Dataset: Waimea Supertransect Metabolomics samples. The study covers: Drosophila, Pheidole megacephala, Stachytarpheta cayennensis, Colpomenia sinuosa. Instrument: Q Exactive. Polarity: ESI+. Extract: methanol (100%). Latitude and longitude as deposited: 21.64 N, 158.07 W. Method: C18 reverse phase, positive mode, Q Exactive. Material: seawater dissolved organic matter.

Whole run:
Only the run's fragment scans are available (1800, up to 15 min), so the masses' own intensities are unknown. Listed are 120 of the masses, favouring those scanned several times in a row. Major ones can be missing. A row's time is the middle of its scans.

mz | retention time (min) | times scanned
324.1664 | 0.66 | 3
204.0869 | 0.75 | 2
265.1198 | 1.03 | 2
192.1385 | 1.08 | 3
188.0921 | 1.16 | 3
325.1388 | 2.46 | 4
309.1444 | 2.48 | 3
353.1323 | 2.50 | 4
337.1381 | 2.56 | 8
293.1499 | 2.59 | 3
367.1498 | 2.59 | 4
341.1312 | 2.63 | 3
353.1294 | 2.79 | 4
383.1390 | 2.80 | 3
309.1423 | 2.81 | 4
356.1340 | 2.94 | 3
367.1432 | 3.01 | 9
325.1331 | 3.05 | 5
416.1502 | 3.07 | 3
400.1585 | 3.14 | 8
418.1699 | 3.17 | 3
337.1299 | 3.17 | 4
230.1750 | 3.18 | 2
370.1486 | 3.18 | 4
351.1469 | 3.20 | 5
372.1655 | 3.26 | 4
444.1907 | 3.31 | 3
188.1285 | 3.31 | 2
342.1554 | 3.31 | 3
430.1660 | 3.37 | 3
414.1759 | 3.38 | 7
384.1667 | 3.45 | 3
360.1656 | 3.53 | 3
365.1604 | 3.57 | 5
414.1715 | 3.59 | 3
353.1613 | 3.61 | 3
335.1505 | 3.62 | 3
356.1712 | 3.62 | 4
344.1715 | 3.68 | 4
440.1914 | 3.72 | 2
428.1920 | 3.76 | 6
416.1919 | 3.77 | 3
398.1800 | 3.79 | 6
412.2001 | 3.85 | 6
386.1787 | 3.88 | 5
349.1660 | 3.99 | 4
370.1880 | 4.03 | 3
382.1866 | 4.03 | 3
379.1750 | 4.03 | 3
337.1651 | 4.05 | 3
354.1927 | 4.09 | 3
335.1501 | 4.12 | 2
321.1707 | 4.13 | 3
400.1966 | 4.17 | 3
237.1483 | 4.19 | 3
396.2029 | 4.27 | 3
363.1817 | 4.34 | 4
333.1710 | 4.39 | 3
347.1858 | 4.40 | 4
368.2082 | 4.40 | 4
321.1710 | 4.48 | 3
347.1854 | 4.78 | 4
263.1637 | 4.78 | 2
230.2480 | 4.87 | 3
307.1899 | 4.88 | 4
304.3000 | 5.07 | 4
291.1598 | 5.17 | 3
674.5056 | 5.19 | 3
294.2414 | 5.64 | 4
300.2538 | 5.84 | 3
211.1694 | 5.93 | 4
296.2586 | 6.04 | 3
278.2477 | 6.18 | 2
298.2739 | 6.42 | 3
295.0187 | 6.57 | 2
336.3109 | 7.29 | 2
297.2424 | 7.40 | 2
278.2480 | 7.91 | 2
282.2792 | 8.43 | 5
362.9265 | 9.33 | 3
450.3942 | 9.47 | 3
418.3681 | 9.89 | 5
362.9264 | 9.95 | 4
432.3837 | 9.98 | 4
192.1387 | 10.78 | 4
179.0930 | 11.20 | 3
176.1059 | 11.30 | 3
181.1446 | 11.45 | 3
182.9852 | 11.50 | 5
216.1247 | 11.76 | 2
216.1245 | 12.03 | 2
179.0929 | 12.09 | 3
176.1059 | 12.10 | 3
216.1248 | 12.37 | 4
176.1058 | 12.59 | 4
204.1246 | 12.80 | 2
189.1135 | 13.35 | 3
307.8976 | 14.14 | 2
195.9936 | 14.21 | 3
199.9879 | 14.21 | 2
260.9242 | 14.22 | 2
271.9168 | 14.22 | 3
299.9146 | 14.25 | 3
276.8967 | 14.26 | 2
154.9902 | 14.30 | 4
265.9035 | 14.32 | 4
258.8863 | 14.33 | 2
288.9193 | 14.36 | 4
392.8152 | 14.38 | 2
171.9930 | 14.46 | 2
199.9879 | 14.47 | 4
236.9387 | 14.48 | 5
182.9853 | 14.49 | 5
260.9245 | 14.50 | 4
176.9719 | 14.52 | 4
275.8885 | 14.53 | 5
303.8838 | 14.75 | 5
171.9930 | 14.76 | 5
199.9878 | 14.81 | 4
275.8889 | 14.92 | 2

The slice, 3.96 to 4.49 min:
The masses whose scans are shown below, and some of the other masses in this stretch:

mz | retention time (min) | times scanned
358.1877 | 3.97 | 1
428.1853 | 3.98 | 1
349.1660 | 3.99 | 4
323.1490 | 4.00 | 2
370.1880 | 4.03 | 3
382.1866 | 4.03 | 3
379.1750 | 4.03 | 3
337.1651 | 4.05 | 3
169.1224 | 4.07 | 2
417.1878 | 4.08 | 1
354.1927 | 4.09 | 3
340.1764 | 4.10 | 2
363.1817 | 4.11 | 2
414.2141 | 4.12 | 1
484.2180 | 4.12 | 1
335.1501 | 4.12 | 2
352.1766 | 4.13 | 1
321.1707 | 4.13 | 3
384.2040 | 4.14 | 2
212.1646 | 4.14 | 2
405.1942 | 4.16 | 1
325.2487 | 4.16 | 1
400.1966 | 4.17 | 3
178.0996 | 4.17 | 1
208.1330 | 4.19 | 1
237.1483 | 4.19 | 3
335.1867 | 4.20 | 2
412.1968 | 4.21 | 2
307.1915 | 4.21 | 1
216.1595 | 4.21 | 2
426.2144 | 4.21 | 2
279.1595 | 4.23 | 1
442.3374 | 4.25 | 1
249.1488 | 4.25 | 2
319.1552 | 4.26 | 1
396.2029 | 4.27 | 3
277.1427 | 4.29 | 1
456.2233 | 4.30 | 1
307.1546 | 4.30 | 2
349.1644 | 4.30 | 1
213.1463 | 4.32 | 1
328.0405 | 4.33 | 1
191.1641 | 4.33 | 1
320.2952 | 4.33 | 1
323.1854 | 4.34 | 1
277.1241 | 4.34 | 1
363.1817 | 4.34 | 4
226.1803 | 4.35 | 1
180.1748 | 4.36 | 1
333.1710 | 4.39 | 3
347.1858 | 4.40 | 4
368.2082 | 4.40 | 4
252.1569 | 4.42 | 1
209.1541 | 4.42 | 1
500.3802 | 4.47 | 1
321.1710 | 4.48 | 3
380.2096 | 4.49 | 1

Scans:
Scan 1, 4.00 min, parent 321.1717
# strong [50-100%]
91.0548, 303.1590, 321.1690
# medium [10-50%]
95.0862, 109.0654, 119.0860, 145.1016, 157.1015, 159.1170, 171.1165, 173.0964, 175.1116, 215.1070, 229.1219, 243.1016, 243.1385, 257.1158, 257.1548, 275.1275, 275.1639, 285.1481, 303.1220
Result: Likely formula C18H24O5 ([M+H]+, ion C18H25O5+). (p = 0.88).
Fragment ions: m/z 321.1690 precursor; m/z 303.1590 C18H23O4+ (loss of H2O); m/z 285.1481 C18H21O3+ (loss of 2 H2O); m/z 275.1639 C17H23O3+ (loss of CH2O2); m/z 275.1275 C16H19O4+ (loss of C2H6O); m/z 257.1548 C17H21O2+ (loss of CH2O2 + H2O); m/z 243.1385 C16H19O2+ (loss of C2H6O3); m/z 243.1016 C15H15O3+; m/z 229.1219 C15H17O2+ (loss of C3H8O3); m/z 215.1070 C14H15O2+ (loss of C4H10O3); m/z 175.1116 C12H15O+ (loss of C6H10O4); m/z 173.0964 C12H13O+ (loss of C6H12O4); m/z 171.1165 C13H15+ (loss of C5H10O5); m/z 159.1170 C12H15+ (loss of C6H10O5); m/z 157.1015 C12H13+ (loss of C6H12O5); m/z 145.1016 C11H13+ (loss of C7H12O5); m/z 119.0860 C9H11+; m/z 109.0654 C7H9O+; m/z 95.0862 C7H11+; m/z 91.0548 C7H7+

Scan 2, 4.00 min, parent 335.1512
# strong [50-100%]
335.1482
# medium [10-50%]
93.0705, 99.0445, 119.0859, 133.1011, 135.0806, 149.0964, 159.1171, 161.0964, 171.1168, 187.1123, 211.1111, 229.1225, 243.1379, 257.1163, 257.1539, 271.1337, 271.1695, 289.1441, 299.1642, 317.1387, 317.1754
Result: Likely formula C18H22O6 ([M+H]+, ion C18H23O6+). (p = 0.72).
Fragment ions: m/z 335.1482 precursor; m/z 317.1387 C18H21O5+ (loss of H2O); m/z 289.1441 C17H21O4+ (loss of CH2O2); m/z 271.1337 C17H19O3+ (loss of CH2O2 + H2O); m/z 257.1539 C17H21O2+ (loss of CH2O4); m/z 243.1379 C16H19O2+ (loss of C2H4O4); m/z 229.1225 C15H17O2+ (loss of C3H6O4); m/z 187.1123 C13H15O+ (loss of C5H8O5); m/z 171.1168 C13H15+ (loss of C5H8O6); m/z 161.0964 C11H13O+ (loss of C7H10O5); m/z 159.1171 C12H15+ (loss of C6H8O6); m/z 149.0964 C10H13O+ (loss of C8H10O5); m/z 135.0806 C9H11O+; m/z 133.1011 C10H13+; m/z 119.0859 C9H11+; m/z 99.0445 C5H7O2+; m/z 93.0705 C7H9+

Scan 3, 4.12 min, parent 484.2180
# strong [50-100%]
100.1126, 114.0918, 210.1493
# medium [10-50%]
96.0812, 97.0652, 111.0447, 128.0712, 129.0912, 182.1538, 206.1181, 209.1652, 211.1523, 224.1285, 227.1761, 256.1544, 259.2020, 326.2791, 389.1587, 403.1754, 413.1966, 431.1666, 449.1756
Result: Tentative composition C23H34NO10+. (p = 0.84).
Fragment ions: m/z 403.1754 C22H27O7+; m/z 389.1587 C21H25O7+; m/z 256.1544 C13H22NO4+; m/z 224.1285 C12H18NO3+; m/z 210.1493 C12H20NO2+; m/z 206.1181 C12H16NO2+; m/z 182.1538 C11H20NO+; m/z 129.0912 C7H13O2+; m/z 111.0447 C6H7O2+; m/z 97.0652 C6H9O+

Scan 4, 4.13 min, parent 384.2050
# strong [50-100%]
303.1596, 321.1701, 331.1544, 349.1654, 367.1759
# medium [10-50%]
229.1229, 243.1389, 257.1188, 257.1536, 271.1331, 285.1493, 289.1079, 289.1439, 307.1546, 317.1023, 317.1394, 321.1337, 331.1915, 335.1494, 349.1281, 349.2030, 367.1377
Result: No confident formula. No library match.

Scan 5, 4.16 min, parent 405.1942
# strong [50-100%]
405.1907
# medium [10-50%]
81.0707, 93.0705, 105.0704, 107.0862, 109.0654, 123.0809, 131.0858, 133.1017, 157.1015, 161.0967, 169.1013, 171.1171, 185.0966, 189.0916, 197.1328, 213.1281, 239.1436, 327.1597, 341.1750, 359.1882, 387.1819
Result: Likely formula C22H28O7 ([M+H]+, ion C22H29O7+). This scan alone may not settle the call. (p = 0.73).
Fragment ions: m/z 405.1907 precursor; m/z 387.1819 C22H27O6+ (loss of H2O); m/z 359.1882 C21H27O5+ (loss of CH2O2); m/z 341.1750 C21H25O4+ (loss of CH2O2 + H2O); m/z 327.1597 C20H23O4+ (loss of C2H6O3); m/z 239.1436 C17H19O+ (loss of C5H10O6); m/z 213.1281 C15H17O+ (loss of C7H12O6); m/z 197.1328 C15H17+; m/z 189.0916 C12H13O2+; m/z 185.0966 C13H13O+; m/z 171.1171 C13H15+; m/z 169.1013 C13H13+; m/z 161.0967 C11H13O+; m/z 157.1015 C12H13+; m/z 133.1017 C10H13+; m/z 131.0858 C10H11+; m/z 123.0809 C8H11O+; m/z 109.0654 C7H9O+; m/z 107.0862 C8H11+; m/z 105.0704 C8H9+; m/z 93.0705 C7H9+; m/z 81.0707 C6H9+

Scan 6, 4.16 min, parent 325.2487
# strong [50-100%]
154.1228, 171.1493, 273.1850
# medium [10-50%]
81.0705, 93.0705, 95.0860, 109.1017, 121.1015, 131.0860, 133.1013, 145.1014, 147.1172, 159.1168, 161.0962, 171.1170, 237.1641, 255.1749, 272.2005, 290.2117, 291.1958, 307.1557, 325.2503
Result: Likely formula C18H32N2O3 ([M+H]+, ion C18H33N2O3+). This scan alone may not settle the call. (p = 0.78).
Fragment ions: m/z 325.2503 precursor; m/z 290.2117 C18H28NO2+ (loss of H2O + NH3); m/z 272.2005 C18H26NO+ (loss of 2 H2O + NH3); m/z 171.1493 C9H19N2O+ (loss of C9H14O2); m/z 171.1170 C13H15+; m/z 161.0962 C11H13O+; m/z 159.1168 C12H15+; m/z 154.1228 C9H16NO+ (loss of C9H17NO2); m/z 147.1172 C11H15+ (loss of C7H18N2O3); m/z 145.1014 C11H13+; m/z 133.1013 C10H13+ (loss of C8H20N2O3); m/z 131.0860 C10H11+; m/z 121.1015 C9H13+; m/z 109.1017 C8H13+; m/z 95.0860 C7H11+; m/z 93.0705 C7H9+; m/z 81.0705 C6H9+

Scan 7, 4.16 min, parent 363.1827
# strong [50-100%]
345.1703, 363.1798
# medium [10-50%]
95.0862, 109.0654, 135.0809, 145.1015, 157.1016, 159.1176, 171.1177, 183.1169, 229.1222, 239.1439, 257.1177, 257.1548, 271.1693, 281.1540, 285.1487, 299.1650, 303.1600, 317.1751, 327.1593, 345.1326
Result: Likely formula C20H26O6 ([M+H]+, ion C20H27O6+). (p = 0.89).
Fragment ions: m/z 363.1798 precursor; m/z 345.1703 C20H25O5+ (loss of H2O); m/z 327.1593 C20H23O4+ (loss of 2 H2O); m/z 317.1751 C19H25O4+ (loss of CH2O2); m/z 303.1600 C18H23O4+ (loss of C2H4O2); m/z 299.1650 C19H23O3+ (loss of CH2O2 + H2O); m/z 285.1487 C18H21O3+ (loss of C2H6O3); m/z 281.1540 C19H21O2+; m/z 271.1693 C18H23O2+ (loss of C2H4O4); m/z 257.1548 C17H21O2+ (loss of C3H6O4); m/z 257.1177 C16H17O3+ (loss of C4H10O3); m/z 239.1439 C17H19O+ (loss of C3H8O5); m/z 229.1222 C15H17O2+ (loss of C5H10O4); m/z 183.1169 C14H15+ (loss of C6H12O6); m/z 171.1177 C13H15+ (loss of C7H12O6); m/z 159.1176 C12H15+; m/z 157.1016 C12H13+; m/z 145.1015 C11H13+; m/z 135.0809 C9H11O+; m/z 109.0654 C7H9O+; m/z 95.0862 C7H11+

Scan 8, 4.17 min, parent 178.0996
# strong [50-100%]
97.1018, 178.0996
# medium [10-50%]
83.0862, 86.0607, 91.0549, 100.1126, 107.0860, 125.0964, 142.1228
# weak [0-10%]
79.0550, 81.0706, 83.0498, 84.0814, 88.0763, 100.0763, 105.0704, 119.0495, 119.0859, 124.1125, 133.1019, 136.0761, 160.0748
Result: Tentatively 8-chlorooctanamide, NC(=O)CCCCCCCCl (C8H16ClNO, [M+H]+). (p = 0.64).
Fragment ions: m/z 178.0996 precursor; m/z 142.1228 C8H16NO+ (loss of HCl); m/z 100.1126 C6H14N+ (loss of C2H3ClO); m/z 100.0763 C5H10NO+ (loss of C3H7Cl); m/z 97.1018 C7H13+ (loss of CH4ClNO); m/z 86.0607 C4H8NO+ (loss of C4H9Cl); m/z 83.0862 C6H11+ (loss of C2H6ClNO); m/z 81.0706 C6H9+; m/z 79.0550 C6H7+
Ranked candidates for C8H16ClNO [M+H]+: 0.64 8-chlorooctanamide, NC(=O)CCCCCCCCl; 0.36 other

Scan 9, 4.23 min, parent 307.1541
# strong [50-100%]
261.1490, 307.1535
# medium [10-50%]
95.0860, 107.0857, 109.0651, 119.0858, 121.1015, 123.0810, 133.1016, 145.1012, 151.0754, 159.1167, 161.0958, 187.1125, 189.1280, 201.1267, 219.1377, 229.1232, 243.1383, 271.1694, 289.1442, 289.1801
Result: Likely formula C17H22O5 ([M+H]+, ion C17H23O5+). (p = 0.78).
Fragment ions: m/z 307.1535 precursor; m/z 289.1442 C17H21O4+ (loss of H2O); m/z 261.1490 C16H21O3+ (loss of CH2O2); m/z 243.1383 C16H19O2+ (loss of CH2O2 + H2O); m/z 229.1232 C15H17O2+ (loss of C2H6O3); m/z 219.1377 C14H19O2+ (loss of C3H4O3); m/z 189.1280 C13H17O+ (loss of C4H6O4); m/z 187.1125 C13H15O+ (loss of C4H8O4); m/z 161.0958 C11H13O+ (loss of C6H10O4); m/z 159.1167 C12H15+ (loss of C5H8O5); m/z 151.0754 C9H11O2+ (loss of C8H12O3); m/z 145.1012 C11H13+ (loss of C6H10O5); m/z 133.1016 C10H13+ (loss of C7H10O5); m/z 123.0810 C8H11O+ (loss of C9H12O4); m/z 121.1015 C9H13+ (loss of C8H10O5); m/z 119.0858 C9H11+ (loss of C8H12O5); m/z 109.0651 C7H9O+ (loss of C10H14O4); m/z 107.0857 C8H11+; m/z 95.0860 C7H11+
Ranked candidates for C17H22O5 [M+H]+: 0.10 Tenulin, CC1CC2OC(=O)C3(C)C2C(OC3(C)O)C2(C)C(=O)C=CC12; 0.04 Arnicolide A, CC(=O)OC1C2C(CC(C)C3C=CC(=O)C31C)OC(=O)C2C; 0.86 other

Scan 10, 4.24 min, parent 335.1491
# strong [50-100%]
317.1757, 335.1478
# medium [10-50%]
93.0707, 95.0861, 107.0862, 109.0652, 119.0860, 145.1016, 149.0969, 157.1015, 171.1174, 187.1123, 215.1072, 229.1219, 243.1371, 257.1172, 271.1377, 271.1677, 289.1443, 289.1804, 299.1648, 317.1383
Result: The ion is C18H23O6+. (p = 0.99).
Fragment ions: m/z 335.1478 precursor; m/z 317.1383 C18H21O5+ (loss of H2O); m/z 289.1443 C17H21O4+ (loss of CH2O2); m/z 257.1172 C16H17O3+ (loss of C2H6O3); m/z 229.1219 C15H17O2+ (loss of C3H6O4); m/z 215.1072 C14H15O2+ (loss of C4H8O4); m/z 187.1123 C13H15O+ (loss of C5H8O5); m/z 171.1174 C13H15+ (loss of C5H8O6); m/z 157.1015 C12H13+ (loss of C6H10O6); m/z 149.0969 C10H13O+ (loss of C8H10O5); m/z 145.1016 C11H13+ (loss of C7H10O6); m/z 119.0860 C9H11+; m/z 109.0652 C7H9O+; m/z 107.0862 C8H11+; m/z 95.0861 C7H11+; m/z 93.0707 C7H9+

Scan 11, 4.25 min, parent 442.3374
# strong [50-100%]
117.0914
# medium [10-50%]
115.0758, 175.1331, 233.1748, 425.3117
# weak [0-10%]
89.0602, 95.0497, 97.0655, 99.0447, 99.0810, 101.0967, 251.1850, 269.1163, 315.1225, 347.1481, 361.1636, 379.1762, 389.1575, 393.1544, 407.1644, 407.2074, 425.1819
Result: Tentatively PPG (7), CC(O)COC(C)COC(C)COC(C)COC(C)COC(C)COC(C)CO (C21H44O8, [M+NH4]+). (p = 0.65).
Fragment ions: m/z 425.3117 C21H45O8+ (loss of NH3); m/z 251.1850 C12H27O5+ (loss of C9H21NO3); m/z 233.1748 C12H25O4+; m/z 175.1331 C9H19O3+; m/z 117.0914 C6H13O2+; m/z 115.0758 C6H11O2+; m/z 99.0810 C6H11O+; m/z 99.0447 C5H7O2+; m/z 97.0655 C6H9O+
Ranked candidates for C21H44O8 [M+NH4]+: 0.65 PPG (7), CC(O)COC(C)COC(C)COC(C)COC(C)COC(C)COC(C)CO; 0.04 CC(O)COCC(C)OCC(C)OCC(C)OCC(C)OCC(C)OCC(C)O; 0.31 other

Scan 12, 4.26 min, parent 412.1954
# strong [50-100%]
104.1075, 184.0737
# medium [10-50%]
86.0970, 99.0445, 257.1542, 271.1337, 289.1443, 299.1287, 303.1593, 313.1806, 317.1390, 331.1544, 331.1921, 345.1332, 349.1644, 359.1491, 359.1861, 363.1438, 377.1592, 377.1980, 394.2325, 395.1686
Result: Neutral losses: NH3 to 395.1686, H2O + NH3 to 377.1592. By mass alone: 104.1075 C5H14NO+, 86.0970 C5H12N+. No confident formula. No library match.

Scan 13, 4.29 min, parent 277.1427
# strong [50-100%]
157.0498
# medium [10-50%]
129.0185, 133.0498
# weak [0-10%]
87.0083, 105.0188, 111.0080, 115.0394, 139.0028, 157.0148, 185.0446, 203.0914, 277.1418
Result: Tentative composition C16H21O4+. This scan alone may not settle the call. (p = 0.70).
Fragment ions: m/z 277.1418 precursor; m/z 157.0498 C7H9O4+ (loss of C9H12); m/z 133.0498 C5H9O4+ (loss of C11H12); m/z 129.0185 C5H5O4+ (loss of C11H16); m/z 115.0394 C5H7O3+ (loss of C11H14O); m/z 105.0188 C3H5O4+ (loss of C13H16)

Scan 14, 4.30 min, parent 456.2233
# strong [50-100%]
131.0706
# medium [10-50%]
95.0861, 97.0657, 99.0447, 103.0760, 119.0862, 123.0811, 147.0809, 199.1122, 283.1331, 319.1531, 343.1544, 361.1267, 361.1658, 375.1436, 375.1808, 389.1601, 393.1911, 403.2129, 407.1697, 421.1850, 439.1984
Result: Tentative composition C22H34NO9+. (p = 0.82).
Fragment ions: m/z 439.1984 C22H31O9+ (loss of NH3); m/z 421.1850 C22H29O8+ (loss of H2O + NH3); m/z 407.1697 C21H27O8+; m/z 393.1911 C21H29O7+ (loss of CH5NO2); m/z 389.1601 C21H25O7+; m/z 375.1808 C21H27O6+; m/z 375.1436 C20H23O7+; m/z 361.1658 C20H25O6+; m/z 343.1544 C20H23O5+; m/z 199.1122 C14H15O+; m/z 147.0809 C10H11O+; m/z 131.0706 C6H11O3+; m/z 123.0811 C8H11O+; m/z 119.0862 C9H11+; m/z 103.0760 C5H11O2+; m/z 99.0447 C5H7O2+; m/z 97.0657 C6H9O+; m/z 95.0861 C7H11+

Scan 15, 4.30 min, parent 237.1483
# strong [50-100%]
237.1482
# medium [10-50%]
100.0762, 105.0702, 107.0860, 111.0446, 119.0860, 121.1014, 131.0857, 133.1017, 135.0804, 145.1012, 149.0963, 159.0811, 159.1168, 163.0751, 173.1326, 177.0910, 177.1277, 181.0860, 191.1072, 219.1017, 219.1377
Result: Likely formula C14H20O3 ([M+H]+, ion C14H21O3+). (p = 0.75).
Fragment ions: m/z 237.1482 precursor; m/z 219.1377 C14H19O2+ (loss of H2O); m/z 191.1072 C12H15O2+ (loss of C2H6O); m/z 181.0860 C10H13O3+ (loss of C4H8); m/z 177.1277 C12H17O+ (loss of C2H4O2); m/z 177.0910 C11H13O2+ (loss of C3H8O); m/z 173.1326 C13H17+ (loss of CH2O2 + H2O); m/z 163.0751 C10H11O2+ (loss of C4H10O); m/z 159.1168 C12H15+ (loss of C2H6O3); m/z 159.0811 C11H11O+; m/z 149.0963 C10H13O+ (loss of C4H8O2); m/z 145.1012 C11H13+ (loss of C3H8O3); m/z 135.0804 C9H11O+ (loss of C5H10O2); m/z 133.1017 C10H13+ (loss of C4H8O3); m/z 131.0857 C10H11+ (loss of C4H10O3); m/z 121.1014 C9H13+ (loss of C5H8O3); m/z 119.0860 C9H11+ (loss of C5H10O3); m/z 111.0446 C6H7O2+ (loss of C8H14O); m/z 107.0860 C8H11+ (loss of C6H10O3); m/z 105.0702 C8H9+ (loss of C6H12O3)
Ranked candidates for C14H20O3 [M+H]+: 0.10 CC(=O)C=C(C)C12OOC(C=C1C)CC2(C)C; 0.90 other

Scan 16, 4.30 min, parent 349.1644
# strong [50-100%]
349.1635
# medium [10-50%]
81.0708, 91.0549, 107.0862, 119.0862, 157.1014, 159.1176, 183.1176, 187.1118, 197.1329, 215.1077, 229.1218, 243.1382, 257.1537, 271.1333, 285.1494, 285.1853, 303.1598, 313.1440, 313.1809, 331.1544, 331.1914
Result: The ion is C19H25O6+. (p = 1.00).
Fragment ions: m/z 349.1635 precursor; m/z 331.1544 C19H23O5+ (loss of H2O); m/z 313.1440 C19H21O4+ (loss of 2 H2O); m/z 303.1598 C18H23O4+ (loss of CH2O2); m/z 285.1494 C18H21O3+ (loss of CH2O2 + H2O); m/z 271.1333 C17H19O3+ (loss of C2H6O3); m/z 257.1537 C17H21O2+ (loss of C2H4O4); m/z 243.1382 C16H19O2+ (loss of C3H6O4); m/z 229.1218 C15H17O2+ (loss of C4H8O4); m/z 215.1077 C14H15O2+ (loss of C5H10O4); m/z 197.1329 C15H17+ (loss of C4H8O6); m/z 187.1118 C13H15O+ (loss of C6H10O5); m/z 183.1176 C14H15+ (loss of C5H10O6); m/z 159.1176 C12H15+ (loss of C7H10O6); m/z 157.1014 C12H13+ (loss of C7H12O6); m/z 119.0862 C9H11+; m/z 107.0862 C8H11+; m/z 91.0549 C7H7+; m/z 81.0708 C6H9+

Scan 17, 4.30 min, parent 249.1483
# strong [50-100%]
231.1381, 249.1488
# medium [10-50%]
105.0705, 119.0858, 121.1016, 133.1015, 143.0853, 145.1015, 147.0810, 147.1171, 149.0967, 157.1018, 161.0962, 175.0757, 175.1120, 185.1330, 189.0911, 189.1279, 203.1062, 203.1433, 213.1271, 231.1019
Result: Likely formula C15H20O3 ([M+H]+, ion C15H21O3+). (p = 0.80).
Fragment ions: m/z 249.1488 precursor; m/z 231.1381 C15H19O2+ (loss of H2O); m/z 213.1271 C15H17O+ (loss of 2 H2O); m/z 203.1433 C14H19O+ (loss of CH2O2); m/z 203.1062 C13H15O2+ (loss of C2H6O); m/z 189.1279 C13H17O+ (loss of C2H4O2); m/z 189.0911 C12H13O2+ (loss of C3H8O); m/z 185.1330 C14H17+ (loss of CH2O2 + H2O); m/z 175.1120 C12H15O+ (loss of C3H6O2); m/z 175.0757 C11H11O2+ (loss of C4H10O); m/z 161.0962 C11H13O+ (loss of C4H8O2); m/z 157.1018 C12H13+ (loss of C3H8O3); m/z 149.0967 C10H13O+ (loss of C5H8O2); m/z 147.1171 C11H15+ (loss of C4H6O3); m/z 147.0810 C10H11O+ (loss of C5H10O2); m/z 145.1015 C11H13+ (loss of C4H8O3); m/z 143.0853 C11H11+ (loss of C4H10O3); m/z 133.1015 C10H13+ (loss of C5H8O3); m/z 121.1016 C9H13+ (loss of C6H8O3); m/z 119.0858 C9H11+ (loss of C6H10O3); m/z 105.0705 C8H9+ (loss of C7H12O3)

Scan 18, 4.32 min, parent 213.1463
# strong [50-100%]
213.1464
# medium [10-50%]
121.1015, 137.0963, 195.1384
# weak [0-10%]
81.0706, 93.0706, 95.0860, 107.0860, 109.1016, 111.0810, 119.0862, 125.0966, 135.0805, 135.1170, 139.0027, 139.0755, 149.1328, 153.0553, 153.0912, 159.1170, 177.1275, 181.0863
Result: No confident formula. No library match.

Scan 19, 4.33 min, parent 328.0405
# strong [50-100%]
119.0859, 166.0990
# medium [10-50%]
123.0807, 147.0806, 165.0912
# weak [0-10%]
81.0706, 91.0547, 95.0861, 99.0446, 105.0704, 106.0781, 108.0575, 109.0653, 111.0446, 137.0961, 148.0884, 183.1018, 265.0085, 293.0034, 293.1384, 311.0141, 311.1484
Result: By mass alone: 119.0859 C9H11+, 105.0704 C8H9+. Ranked ion formulas (unconfirmed): C14H15ClNO4S+, score 0.33. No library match.

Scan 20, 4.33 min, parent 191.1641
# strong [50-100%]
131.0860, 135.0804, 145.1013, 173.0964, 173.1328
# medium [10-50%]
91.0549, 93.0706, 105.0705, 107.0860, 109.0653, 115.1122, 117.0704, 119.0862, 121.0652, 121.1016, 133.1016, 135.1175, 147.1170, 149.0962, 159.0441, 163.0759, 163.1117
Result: Likely formula C10H22O3 ([M+H]+, ion C10H23O3+). Much of the strong signal is not assigned to this ion.

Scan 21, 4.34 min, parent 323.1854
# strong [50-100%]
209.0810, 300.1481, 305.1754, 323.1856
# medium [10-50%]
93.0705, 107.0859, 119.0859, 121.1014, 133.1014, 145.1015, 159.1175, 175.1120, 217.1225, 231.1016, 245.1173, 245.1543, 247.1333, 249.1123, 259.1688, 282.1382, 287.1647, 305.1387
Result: Likely formula C18H26O5 ([M+H]+, ion C18H27O5+). (p = 0.85).
Fragment ions: m/z 323.1856 precursor; m/z 305.1754 C18H25O4+ (loss of H2O); m/z 287.1647 C18H23O3+ (loss of 2 H2O); m/z 259.1688 C17H23O2+ (loss of CH2O2 + H2O); m/z 249.1123 C14H17O4+ (loss of C4H10O); m/z 247.1333 C15H19O3+ (loss of C3H8O2); m/z 245.1543 C16H21O2+ (loss of C2H6O3); m/z 245.1173 C15H17O3+; m/z 217.1225 C14H17O2+ (loss of C4H10O3); m/z 209.0810 C11H13O4+ (loss of C7H14O); m/z 175.1120 C12H15O+ (loss of C6H12O4); m/z 159.1175 C12H15+ (loss of C6H12O5); m/z 145.1015 C11H13+ (loss of C7H14O5); m/z 133.1014 C10H13+ (loss of C8H14O5); m/z 121.1014 C9H13+; m/z 119.0859 C9H11+; m/z 107.0859 C8H11+; m/z 93.0705 C7H9+

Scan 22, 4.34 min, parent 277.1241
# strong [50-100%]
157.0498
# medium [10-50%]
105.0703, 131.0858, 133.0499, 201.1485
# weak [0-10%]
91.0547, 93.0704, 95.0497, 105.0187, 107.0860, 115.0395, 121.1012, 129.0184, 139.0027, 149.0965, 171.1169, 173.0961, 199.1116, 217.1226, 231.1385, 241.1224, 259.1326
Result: By mass alone: 131.0858 C10H11+, 121.1012 C9H13+, 105.0703 C8H9+, 105.0187 C3H5O4+, 93.0704 C7H9+. No confident formula. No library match.

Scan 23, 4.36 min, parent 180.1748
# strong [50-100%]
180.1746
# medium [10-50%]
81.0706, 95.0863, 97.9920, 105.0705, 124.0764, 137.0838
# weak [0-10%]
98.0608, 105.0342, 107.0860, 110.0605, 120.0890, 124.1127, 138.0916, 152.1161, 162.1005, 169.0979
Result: Tentative composition C12H22N+. Possibly formed in the source.

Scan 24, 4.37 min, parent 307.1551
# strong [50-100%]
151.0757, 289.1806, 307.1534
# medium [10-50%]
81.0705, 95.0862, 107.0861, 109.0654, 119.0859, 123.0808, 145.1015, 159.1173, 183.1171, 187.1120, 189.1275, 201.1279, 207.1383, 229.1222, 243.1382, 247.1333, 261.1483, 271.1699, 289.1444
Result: Likely formula C17H22O5 ([M+H]+, ion C17H23O5+). (p = 0.78).
Fragment ions: m/z 307.1534 precursor; m/z 289.1444 C17H21O4+ (loss of H2O); m/z 261.1483 C16H21O3+ (loss of CH2O2); m/z 247.1333 C15H19O3+ (loss of C2H4O2); m/z 243.1382 C16H19O2+ (loss of CH2O2 + H2O); m/z 229.1222 C15H17O2+ (loss of C2H6O3); m/z 207.1383 C13H19O2+ (loss of C4H4O3); m/z 201.1279 C14H17O+ (loss of C3H6O4); m/z 189.1275 C13H17O+ (loss of C4H6O4); m/z 187.1120 C13H15O+ (loss of C4H8O4); m/z 183.1171 C14H15+ (loss of C3H8O5); m/z 159.1173 C12H15+ (loss of C5H8O5); m/z 151.0757 C9H11O2+ (loss of C8H12O3); m/z 145.1015 C11H13+ (loss of C6H10O5); m/z 123.0808 C8H11O+ (loss of C9H12O4); m/z 119.0859 C9H11+ (loss of C8H12O5); m/z 109.0654 C7H9O+ (loss of C10H14O4); m/z 107.0861 C8H11+; m/z 95.0862 C7H11+; m/z 81.0705 C6H9+
Ranked candidates for C17H22O5 [M+H]+: 0.10 Tenulin, CC1CC2OC(=O)C3(C)C2C(OC3(C)O)C2(C)C(=O)C=CC12; 0.04 Arnicolide A, CC(=O)OC1C2C(CC(C)C3C=CC(=O)C31C)OC(=O)C2C; 0.86 other

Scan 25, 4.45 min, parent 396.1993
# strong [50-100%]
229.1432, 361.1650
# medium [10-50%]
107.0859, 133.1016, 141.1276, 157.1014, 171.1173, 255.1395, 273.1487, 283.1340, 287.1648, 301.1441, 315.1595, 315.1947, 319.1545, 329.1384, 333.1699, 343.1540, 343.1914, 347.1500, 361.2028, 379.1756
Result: Likely formula C20H26O7 ([M+NH4]+, ion C20H30NO7+). (p = 0.94).
Fragment ions: m/z 379.1756 C20H27O7+ (loss of NH3); m/z 361.1650 C20H25O6+ (loss of H2O + NH3); m/z 347.1500 C19H23O6+; m/z 343.1540 C20H23O5+ (loss of 2 H2O + NH3); m/z 333.1699 C19H25O5+ (loss of CH5NO2); m/z 329.1384 C19H21O5+; m/z 319.1545 C18H23O5+ (loss of C2H7NO2); m/z 315.1595 C19H23O4+; m/z 301.1441 C18H21O4+; m/z 287.1648 C18H23O3+ (loss of C2H7NO4); m/z 283.1340 C18H19O3+; m/z 273.1487 C17H21O3+ (loss of C3H9NO4); m/z 255.1395 C17H19O2+; m/z 229.1432 C12H21O4+ (loss of C8H9NO3); m/z 171.1173 C13H15+; m/z 157.1014 C12H13+; m/z 141.1276 C9H17O+; m/z 133.1016 C10H13+; m/z 107.0859 C8H11+

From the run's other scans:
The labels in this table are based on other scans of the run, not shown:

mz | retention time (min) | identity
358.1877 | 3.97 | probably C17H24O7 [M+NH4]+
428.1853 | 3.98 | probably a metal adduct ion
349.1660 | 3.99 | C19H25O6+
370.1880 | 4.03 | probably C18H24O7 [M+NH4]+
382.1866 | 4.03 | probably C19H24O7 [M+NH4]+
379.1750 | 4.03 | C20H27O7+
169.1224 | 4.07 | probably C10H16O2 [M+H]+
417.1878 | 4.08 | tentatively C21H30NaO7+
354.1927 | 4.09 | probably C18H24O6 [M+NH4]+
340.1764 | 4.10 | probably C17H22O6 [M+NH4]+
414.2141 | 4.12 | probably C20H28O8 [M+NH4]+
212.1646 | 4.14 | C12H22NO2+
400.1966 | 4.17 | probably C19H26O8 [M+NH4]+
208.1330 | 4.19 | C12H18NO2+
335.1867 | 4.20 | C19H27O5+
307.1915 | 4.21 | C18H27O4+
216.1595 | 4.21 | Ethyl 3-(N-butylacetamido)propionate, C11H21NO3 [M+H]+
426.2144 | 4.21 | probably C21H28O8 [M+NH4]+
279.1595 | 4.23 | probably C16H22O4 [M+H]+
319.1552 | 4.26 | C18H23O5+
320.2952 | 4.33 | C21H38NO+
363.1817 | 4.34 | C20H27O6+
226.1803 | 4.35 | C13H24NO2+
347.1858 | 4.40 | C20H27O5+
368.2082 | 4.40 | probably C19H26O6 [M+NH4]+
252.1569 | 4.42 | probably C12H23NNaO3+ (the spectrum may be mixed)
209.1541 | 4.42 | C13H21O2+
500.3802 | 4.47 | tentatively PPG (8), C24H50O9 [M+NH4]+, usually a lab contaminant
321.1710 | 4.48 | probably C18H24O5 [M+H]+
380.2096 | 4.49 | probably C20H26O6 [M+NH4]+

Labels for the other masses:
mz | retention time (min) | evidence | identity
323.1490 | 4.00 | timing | probably [M+H-H2O]+ of the molecule that gives 358.1877 (C17H24O7)
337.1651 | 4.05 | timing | probably [M+H]+ of the molecule that gives 354.1927 (C18H24O6)
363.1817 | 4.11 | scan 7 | probably C20H26O6 [M+H]+
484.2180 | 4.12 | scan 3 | tentatively C23H34NO10+
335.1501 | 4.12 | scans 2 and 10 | probably C18H22O6 [M+H]+
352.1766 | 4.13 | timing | probably [M+NH4]+ of the molecule that gives 335.1501 (C18H22O6)
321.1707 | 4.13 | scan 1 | probably C18H24O5 [M+H]+
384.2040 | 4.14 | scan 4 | unlabelled
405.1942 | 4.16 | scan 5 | probably C22H28O7 [M+H]+
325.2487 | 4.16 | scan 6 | probably C18H32N2O3 [M+H]+
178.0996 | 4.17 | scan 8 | tentatively 8-chlorooctanamide, C8H16ClNO [M+H]+
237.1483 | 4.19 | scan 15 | probably C14H20O3 [M+H]+
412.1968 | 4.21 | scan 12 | unlabelled
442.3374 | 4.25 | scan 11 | tentatively PPG (7), C21H44O8 [M+NH4]+, usually a lab contaminant
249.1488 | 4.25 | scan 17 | probably C15H20O3 [M+H]+
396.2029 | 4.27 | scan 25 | probably C20H26O7 [M+NH4]+
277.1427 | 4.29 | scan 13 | tentatively C16H21O4+
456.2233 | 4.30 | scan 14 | tentatively C22H34NO9+
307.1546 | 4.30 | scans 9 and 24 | probably C17H22O5 [M+H]+
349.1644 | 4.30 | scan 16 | C19H25O6+
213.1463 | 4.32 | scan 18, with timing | probably [M+Na]+ of the molecule that gives 191.1641 (C10H22O3)
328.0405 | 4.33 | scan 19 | unlabelled
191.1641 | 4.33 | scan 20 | probably C10H22O3 [M+H]+ (the spectrum may be mixed)
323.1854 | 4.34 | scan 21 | probably C18H26O5 [M+H]+
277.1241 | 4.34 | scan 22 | unlabelled
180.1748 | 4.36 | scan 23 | tentatively C12H22N+
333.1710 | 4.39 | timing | probably [M+H-H2O]+ of the molecule that gives 368.2082 (C19H26O6)

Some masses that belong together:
- At 3.97 min, 2 masses probably come from one molecule, C17H24O7: 358.1877 [M+NH4]+ and 323.1490 [M+H-H2O]+.
- At 4.09 min, 2 masses probably come from one molecule, C18H24O6: 354.1927 [M+NH4]+ and 337.1651 [M+H]+.
- At 4.12 min, 2 masses probably come from one molecule, C18H22O6: 335.1501 [M+H]+ and 352.1766 [M+NH4]+.
- At 4.33 min, 2 masses probably come from one molecule, C10H22O3: 191.1641 [M+H]+ and 213.1463 [M+Na]+.
- At 4.40 min, 2 masses probably come from one molecule, C19H26O6: 368.2082 [M+NH4]+ and 333.1710 [M+H-H2O]+.